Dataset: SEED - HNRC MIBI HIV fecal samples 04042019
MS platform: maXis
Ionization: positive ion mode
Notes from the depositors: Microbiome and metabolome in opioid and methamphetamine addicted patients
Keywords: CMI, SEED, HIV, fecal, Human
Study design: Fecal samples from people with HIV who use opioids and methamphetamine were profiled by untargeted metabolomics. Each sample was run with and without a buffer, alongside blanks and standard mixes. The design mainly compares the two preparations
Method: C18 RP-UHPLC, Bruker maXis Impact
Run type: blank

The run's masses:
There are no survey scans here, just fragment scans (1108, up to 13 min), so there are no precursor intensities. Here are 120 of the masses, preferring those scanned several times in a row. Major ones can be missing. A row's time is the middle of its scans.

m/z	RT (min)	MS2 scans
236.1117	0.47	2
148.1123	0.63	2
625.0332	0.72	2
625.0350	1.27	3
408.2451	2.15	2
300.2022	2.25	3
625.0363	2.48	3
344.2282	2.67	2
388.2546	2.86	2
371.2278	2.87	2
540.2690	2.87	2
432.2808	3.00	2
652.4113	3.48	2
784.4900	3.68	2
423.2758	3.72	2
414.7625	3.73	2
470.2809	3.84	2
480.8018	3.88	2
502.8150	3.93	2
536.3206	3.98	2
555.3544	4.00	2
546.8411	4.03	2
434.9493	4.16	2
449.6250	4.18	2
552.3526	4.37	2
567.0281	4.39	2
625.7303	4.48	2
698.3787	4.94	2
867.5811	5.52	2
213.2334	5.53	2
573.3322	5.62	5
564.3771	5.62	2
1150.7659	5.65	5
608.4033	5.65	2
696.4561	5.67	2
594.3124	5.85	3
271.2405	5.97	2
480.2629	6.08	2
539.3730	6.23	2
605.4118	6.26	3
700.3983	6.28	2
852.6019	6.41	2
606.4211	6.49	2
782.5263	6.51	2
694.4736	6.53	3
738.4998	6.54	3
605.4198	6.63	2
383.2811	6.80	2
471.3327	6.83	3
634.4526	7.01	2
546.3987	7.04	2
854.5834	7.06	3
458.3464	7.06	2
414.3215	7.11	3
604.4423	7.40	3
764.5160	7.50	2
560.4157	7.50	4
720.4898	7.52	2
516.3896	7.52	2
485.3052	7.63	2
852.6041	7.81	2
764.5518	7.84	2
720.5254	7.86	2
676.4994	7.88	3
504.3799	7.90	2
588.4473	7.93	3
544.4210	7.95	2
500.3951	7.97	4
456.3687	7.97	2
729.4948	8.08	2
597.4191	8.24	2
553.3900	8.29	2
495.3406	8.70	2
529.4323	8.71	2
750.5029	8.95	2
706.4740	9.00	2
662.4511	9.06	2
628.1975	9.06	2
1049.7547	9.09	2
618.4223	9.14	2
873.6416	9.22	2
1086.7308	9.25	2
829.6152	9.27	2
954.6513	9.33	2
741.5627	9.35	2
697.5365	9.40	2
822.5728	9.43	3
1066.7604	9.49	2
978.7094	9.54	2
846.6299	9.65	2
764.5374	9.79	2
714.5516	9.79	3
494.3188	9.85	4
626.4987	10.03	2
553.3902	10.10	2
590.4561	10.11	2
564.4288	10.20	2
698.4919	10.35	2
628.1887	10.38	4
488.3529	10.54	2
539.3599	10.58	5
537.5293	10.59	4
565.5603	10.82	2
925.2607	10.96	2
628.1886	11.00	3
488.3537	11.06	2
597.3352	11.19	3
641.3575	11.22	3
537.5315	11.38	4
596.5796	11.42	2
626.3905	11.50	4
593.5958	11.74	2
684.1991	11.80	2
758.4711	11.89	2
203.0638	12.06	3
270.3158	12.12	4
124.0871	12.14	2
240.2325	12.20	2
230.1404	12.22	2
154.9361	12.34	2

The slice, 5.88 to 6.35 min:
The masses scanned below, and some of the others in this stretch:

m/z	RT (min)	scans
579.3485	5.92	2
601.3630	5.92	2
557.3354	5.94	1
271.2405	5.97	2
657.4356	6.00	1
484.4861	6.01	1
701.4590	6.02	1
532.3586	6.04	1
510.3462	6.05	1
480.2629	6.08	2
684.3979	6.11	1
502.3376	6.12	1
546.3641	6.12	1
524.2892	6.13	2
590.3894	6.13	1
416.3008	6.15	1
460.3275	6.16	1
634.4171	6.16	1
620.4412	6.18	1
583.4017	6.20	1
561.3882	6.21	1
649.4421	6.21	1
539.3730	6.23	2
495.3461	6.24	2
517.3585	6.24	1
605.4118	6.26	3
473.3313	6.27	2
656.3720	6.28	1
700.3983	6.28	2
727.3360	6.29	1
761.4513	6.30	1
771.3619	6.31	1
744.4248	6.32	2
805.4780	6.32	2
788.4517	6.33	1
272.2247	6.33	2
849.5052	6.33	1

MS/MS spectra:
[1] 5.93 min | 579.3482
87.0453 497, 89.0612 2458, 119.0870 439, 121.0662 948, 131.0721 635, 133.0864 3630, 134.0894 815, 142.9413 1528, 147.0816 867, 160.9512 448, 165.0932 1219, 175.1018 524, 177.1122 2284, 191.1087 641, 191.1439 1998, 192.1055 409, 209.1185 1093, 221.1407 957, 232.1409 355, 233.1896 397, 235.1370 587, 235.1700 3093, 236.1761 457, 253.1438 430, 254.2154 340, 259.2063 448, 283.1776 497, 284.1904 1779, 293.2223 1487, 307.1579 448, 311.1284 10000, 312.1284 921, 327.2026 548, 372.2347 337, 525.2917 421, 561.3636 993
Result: By mass alone: 121.0662 C8H9O+, 89.0612 C4H9O2+. Formula: undetermined. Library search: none.

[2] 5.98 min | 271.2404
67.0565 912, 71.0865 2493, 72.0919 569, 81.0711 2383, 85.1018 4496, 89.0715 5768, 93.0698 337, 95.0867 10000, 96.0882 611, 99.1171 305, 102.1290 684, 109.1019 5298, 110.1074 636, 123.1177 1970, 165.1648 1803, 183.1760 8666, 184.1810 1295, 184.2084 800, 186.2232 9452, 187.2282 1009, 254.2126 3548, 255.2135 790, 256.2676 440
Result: Candidate ion formulas, none certain: C15H31N2O2+, score 0.61. The first would be C15H30N2O2 as [M+H]+. If C15H31N2O2+: fragments: 254.2126 C15H28NO2+, 186.2232 C12H28N+, 183.1760 C12H23O+, 165.1648 C12H21+, 123.1177 C9H15+, 109.1019 C8H13+, 102.1290 C6H16N+, 95.0867 C7H11+, 89.0715 C3H9N2O+, 85.1018 C6H13+, 81.0711 C6H9+, 71.0865 C5H11+. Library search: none.

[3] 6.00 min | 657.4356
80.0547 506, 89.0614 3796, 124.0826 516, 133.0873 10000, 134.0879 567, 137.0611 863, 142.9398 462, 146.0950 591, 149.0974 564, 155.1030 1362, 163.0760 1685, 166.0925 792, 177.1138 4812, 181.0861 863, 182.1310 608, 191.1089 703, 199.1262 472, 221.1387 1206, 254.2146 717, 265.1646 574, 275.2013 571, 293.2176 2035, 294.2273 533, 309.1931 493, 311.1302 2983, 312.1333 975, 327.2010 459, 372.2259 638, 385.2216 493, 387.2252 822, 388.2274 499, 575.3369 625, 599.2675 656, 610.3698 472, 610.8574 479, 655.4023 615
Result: By mass alone: 149.0974 C10H13O+, 89.0614 C4H9O2+. Formula: undetermined. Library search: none.

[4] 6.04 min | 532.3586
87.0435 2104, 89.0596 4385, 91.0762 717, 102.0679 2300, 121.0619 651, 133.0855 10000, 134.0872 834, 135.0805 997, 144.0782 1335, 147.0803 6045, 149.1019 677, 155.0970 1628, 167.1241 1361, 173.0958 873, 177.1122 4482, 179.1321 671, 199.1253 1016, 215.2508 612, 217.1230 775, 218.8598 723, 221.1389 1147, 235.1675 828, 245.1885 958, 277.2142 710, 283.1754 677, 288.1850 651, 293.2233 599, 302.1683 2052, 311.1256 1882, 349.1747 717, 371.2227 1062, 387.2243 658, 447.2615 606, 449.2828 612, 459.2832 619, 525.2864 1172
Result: By mass alone: 91.0762 C4H11O2+, 89.0596 C4H9O2+, 87.0435 C4H7O2+. Formula: undetermined. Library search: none.

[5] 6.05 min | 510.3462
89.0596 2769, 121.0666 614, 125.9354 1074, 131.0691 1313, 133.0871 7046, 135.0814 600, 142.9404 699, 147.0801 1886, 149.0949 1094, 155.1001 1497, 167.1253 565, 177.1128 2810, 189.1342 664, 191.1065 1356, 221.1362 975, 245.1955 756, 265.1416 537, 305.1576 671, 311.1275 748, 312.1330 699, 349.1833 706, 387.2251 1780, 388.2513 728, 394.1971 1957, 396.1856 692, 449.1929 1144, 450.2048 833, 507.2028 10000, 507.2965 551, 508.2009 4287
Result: Best ion formula, uncertain: C28H48NO7+. The call may need more than this one scan.

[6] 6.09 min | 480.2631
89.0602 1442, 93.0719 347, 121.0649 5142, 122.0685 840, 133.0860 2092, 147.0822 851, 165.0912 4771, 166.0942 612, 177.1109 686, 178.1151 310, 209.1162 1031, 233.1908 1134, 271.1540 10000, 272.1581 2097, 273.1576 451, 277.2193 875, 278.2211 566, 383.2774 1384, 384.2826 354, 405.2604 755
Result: Likely formula C22H38O8S ([M+NH4]+, ion C22H42NO8S+). Likely class: Benzene and substituted derivatives.
Fragment ions: 89.0602: C4H9O2+; 121.0649: C8H9O+; 209.1162: C12H17O3+; 271.1540: C14H23O5+; 383.2774: C22H39O5+ (H3NO3S lost)
Chance of each structure for C22H38O8S [M+NH4]+: CC(C)(C)CC(C)(C)c1ccc(OCCOCCOCCOCCOS(=O)(=O)O)cc1 (in silico), p=22%; not listed, p=78%

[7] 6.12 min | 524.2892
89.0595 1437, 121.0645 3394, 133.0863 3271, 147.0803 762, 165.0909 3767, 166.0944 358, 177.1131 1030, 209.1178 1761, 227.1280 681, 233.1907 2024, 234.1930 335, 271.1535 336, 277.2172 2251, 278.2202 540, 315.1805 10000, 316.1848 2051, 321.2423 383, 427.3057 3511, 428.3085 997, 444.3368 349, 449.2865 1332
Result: Likely formula C24H42O9S ([M+NH4]+, ion C24H46NO9S+). Likely class: Benzene and substituted derivatives.
Fragment ions: 89.0595: C4H9O2+; 121.0645: C8H9O+; 209.1178: C12H17O3+; 227.1280: C12H19O4+; 277.2172: C18H29O2+; 315.1805: C16H27O6+; 427.3057: C24H43O6+ (H3NO3S lost)
Chance of each structure for C24H42O9S [M+NH4]+: CC(C)(C)CC(C)(C)c1ccc(OCCOCCOCCOCCOCCOS(=O)(=O)O)cc1 (in silico), p=21%; not listed, p=79%

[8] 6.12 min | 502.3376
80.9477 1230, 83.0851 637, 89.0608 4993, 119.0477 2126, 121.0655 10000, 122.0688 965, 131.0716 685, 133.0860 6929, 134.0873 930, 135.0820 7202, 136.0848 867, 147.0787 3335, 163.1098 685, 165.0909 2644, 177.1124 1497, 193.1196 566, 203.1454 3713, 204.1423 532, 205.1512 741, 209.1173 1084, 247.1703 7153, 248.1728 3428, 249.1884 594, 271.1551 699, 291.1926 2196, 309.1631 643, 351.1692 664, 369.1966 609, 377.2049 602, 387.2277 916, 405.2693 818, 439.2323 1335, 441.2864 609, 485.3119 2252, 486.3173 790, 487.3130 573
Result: Likely formula C26H44O8 ([M+NH4]+, ion C26H48NO8+).
Fragment ions: 83.0851: C6H11+; 89.0608: C4H9O2+; 121.0655: C8H9O+; 135.0820: C9H11O+; 203.1454: C14H19O+; 209.1173: C12H17O3+; 247.1703: C16H23O2+; 271.1551: C14H23O5+; 441.2864: C24H41O7+ (C2H7NO lost); 485.3119: C26H45O8+ (NH3 lost)

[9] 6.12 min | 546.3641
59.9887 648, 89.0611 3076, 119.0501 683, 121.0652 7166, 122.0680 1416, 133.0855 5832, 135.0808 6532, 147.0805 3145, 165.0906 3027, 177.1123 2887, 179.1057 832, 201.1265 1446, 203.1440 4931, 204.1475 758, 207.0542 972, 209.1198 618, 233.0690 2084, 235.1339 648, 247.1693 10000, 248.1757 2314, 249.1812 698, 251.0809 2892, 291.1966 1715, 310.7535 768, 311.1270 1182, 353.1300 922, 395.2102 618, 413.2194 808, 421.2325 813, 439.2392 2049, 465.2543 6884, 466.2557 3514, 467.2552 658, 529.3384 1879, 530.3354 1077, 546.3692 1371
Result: Best ion formula, uncertain: C28H52NO9+.
Fragment ions: 89.0611: C4H9O2+; 119.0501: C8H7O+; 121.0652: C8H9O+; 135.0808: C9H11O+; 179.1057: C11H15O2+; 201.1265: C14H17O+; 203.1440: C14H19O+; 235.1339: C14H19O3+; 247.1693: C16H23O2+; 291.1966: C18H27O3+; 529.3384: C28H49O9+ (NH3 lost); 530.3354: C27H48NO9+ (CH4 lost); 546.3692: precursor

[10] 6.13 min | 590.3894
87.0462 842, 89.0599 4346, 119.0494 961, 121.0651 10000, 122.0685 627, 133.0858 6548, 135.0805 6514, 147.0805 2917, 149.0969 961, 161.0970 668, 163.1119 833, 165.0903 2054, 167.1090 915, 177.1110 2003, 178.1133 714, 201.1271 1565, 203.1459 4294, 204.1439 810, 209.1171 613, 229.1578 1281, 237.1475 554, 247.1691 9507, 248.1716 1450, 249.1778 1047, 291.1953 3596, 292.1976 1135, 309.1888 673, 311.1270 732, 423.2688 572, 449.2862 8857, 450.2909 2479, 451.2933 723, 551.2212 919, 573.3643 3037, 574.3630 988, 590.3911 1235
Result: Best ion formula, uncertain: C30H56NO10+.
Fragment ions: 89.0599: C4H9O2+; 119.0494: C8H7O+; 121.0651: C8H9O+; 135.0805: C9H11O+; 149.0969: C10H13O+; 161.0970: C11H13O+; 163.1119: C11H15O+; 201.1271: C14H17O+; 209.1171: C12H17O3+; 229.1578: C16H21O+; 237.1475: C14H21O3+; 247.1691: C16H23O2+; 291.1953: C18H27O3+; 311.1270: C19H19O4+; 573.3643: C30H53O10+ (NH3 lost); 574.3630: C29H52NO10+ (CH4 lost); 590.3911: precursor

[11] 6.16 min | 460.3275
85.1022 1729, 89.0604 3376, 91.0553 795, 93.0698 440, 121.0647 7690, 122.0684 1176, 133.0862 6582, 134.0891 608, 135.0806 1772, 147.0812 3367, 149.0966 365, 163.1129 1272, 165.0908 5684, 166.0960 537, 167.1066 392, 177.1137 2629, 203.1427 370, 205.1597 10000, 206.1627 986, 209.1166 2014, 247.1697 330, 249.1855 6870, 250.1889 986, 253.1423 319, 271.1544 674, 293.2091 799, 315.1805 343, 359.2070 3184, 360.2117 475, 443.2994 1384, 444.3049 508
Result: Mass differences fit NH3 to 443.2994. By mass alone: 91.0553 C7H7+, 89.0604 C4H9O2+, 85.1022 C6H13+. Formula: undetermined. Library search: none.

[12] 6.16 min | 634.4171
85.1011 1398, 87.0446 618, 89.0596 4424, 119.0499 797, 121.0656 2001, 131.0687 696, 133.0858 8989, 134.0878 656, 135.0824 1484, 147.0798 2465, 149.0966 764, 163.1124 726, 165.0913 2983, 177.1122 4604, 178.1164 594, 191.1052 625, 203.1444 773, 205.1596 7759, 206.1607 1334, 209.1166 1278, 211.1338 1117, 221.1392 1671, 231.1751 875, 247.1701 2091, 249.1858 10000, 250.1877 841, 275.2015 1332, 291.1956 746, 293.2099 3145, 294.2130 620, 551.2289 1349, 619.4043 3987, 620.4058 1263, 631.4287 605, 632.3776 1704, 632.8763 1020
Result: By mass alone: 89.0596 C4H9O2+, 87.0446 C4H7O2+, 85.1011 C6H13+. Candidate ion formulas, none certain: C32H60NO11+, score 0.27. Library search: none.

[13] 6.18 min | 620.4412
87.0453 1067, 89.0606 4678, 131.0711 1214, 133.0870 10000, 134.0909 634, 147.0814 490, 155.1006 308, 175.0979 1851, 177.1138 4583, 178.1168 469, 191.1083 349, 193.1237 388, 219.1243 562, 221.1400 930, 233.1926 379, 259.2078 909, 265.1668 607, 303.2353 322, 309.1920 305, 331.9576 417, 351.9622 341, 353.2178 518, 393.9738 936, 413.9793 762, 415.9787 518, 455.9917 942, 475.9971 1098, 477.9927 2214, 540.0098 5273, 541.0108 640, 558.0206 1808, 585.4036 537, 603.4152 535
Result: Best ion formula, uncertain: C32H62NO10+. This scan alone may not settle the call.
Fragment ions: 87.0453: C4H7O2+; 89.0606: C4H9O2+; 219.1243: C10H19O5+; 259.2078: C18H27O+; 265.1668: C12H25O6+; 353.2178: C16H33O8+; 585.4036: C32H57O9+ (H2O + NH3 lost); 603.4152: C32H59O10+ (NH3 lost)
Chance of each structure for C32H58O10 [M+NH4]+: Igepal CA, CC(C)(C)CC(C)(C)c1ccc(OCCOCCOCCOCCOCCOCCOCCOCCOCCO)cc1, p=27%; CCCCCCCCc1ccc(OCCOCCOCCOCCOCCOCCOCCOCCOCCO)cc1, p=9%; not listed, p=64%

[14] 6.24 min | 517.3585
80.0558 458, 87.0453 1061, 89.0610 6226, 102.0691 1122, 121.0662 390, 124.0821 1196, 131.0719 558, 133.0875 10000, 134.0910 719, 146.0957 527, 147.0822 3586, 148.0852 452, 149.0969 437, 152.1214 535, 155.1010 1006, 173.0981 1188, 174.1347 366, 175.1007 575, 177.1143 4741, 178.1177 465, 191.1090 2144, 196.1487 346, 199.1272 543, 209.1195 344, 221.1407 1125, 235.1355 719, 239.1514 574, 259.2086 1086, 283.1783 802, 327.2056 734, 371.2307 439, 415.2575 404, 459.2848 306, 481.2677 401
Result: By mass alone: 89.0610 C4H9O2+, 87.0453 C4H7O2+. Formula: undetermined. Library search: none.

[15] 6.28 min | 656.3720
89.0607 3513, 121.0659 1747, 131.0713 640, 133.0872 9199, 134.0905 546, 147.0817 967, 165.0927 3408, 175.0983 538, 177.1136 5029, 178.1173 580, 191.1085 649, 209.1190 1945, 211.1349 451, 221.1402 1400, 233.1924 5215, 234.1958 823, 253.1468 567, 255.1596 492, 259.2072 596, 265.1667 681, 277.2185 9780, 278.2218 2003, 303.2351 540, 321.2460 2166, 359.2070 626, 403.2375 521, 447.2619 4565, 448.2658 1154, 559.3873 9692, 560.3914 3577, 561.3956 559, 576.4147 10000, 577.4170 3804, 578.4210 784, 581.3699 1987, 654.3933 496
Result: Best ion formula, uncertain: C30H58NO12S+.
Fragment ions: 89.0607: C4H9O2+; 121.0659: C8H9O+; 191.1085: C12H15O2+; 209.1190: C12H17O3+; 211.1349: C12H19O3+; 253.1468: C11H25O4S+; 255.1596: C14H23O4+; 259.2072: C18H27O+; 265.1667: C12H25O6+; 447.2619: C22H39O9+; 559.3873: C30H55O9+ (H3NO3S lost); 576.4147: C30H58NO9+ (SO3 lost); 581.3699: C29H57O9S+ (CHNO3 lost)

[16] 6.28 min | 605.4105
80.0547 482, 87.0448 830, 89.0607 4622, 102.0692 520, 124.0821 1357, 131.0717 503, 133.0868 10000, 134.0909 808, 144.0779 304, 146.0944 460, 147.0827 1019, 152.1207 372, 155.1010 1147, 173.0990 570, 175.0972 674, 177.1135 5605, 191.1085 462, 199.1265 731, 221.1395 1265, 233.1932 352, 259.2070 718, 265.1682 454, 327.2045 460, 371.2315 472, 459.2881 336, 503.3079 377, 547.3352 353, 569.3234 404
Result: By mass alone: 89.0607 C4H9O2+, 87.0448 C4H7O2+. Formula: undetermined. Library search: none.

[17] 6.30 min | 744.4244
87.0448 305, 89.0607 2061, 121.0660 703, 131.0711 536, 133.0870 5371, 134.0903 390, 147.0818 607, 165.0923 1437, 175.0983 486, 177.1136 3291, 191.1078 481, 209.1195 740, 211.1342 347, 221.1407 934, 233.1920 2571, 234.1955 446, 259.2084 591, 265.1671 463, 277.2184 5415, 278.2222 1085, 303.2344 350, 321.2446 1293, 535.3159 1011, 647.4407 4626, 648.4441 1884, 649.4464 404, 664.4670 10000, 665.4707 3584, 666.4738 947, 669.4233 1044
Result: Best ion formula, uncertain: C34H66NO14S+.
Fragment ions: 89.0607: C4H9O2+; 121.0660: C8H9O+; 191.1078: C12H15O2+; 265.1671: C12H25O6+; 535.3159: C26H47O11+; 647.4407: C34H63O11+ (H3NO3S lost); 664.4670: C34H66NO11+ (SO3 lost); 669.4233: C33H65O11S+ (CHNO3 lost)

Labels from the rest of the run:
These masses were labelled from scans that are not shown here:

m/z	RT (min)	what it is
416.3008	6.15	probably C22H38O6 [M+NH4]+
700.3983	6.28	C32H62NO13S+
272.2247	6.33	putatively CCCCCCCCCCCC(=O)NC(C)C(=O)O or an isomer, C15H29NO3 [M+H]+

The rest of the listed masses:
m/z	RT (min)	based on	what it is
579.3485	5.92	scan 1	not assigned
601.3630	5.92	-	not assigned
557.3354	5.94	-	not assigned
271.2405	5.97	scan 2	not assigned
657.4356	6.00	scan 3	not assigned
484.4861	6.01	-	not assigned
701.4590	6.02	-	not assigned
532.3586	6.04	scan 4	not assigned
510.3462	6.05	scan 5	tentatively C28H48NO7+
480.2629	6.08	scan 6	probably C22H38O8S [M+NH4]+
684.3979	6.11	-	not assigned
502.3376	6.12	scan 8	probably C26H44O8 [M+NH4]+
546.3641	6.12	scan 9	tentatively C28H52NO9+
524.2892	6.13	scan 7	probably C24H42O9S [M+NH4]+
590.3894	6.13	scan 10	tentatively C30H56NO10+
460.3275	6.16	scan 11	not assigned
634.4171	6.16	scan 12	not assigned
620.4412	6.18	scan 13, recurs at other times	tentatively C32H62NO10+ (perhaps background, or a peak's tail)
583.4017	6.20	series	probably an ethoxylated polymer, one of a series 44.026 Da apart in neutral mass
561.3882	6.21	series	probably an ethoxylated polymer, one of a series 44.026 Da apart in neutral mass
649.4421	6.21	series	probably an ethoxylated polymer, one of a series 44.026 Da apart in neutral mass
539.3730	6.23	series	probably an ethoxylated polymer, one of a series 44.026 Da apart in neutral mass
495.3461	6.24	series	probably an ethoxylated polymer, one of a series 44.026 Da apart in neutral mass
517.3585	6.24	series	probably an ethoxylated polymer, one of a series 44.026 Da apart in neutral mass
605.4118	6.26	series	probably an ethoxylated polymer, one of a series 44.026 Da apart in neutral mass
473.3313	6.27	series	probably an ethoxylated polymer, one of a series 44.026 Da apart in neutral mass
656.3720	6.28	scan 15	tentatively C30H58NO12S+
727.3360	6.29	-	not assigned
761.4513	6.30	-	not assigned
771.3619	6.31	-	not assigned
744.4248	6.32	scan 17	tentatively C34H66NO14S+
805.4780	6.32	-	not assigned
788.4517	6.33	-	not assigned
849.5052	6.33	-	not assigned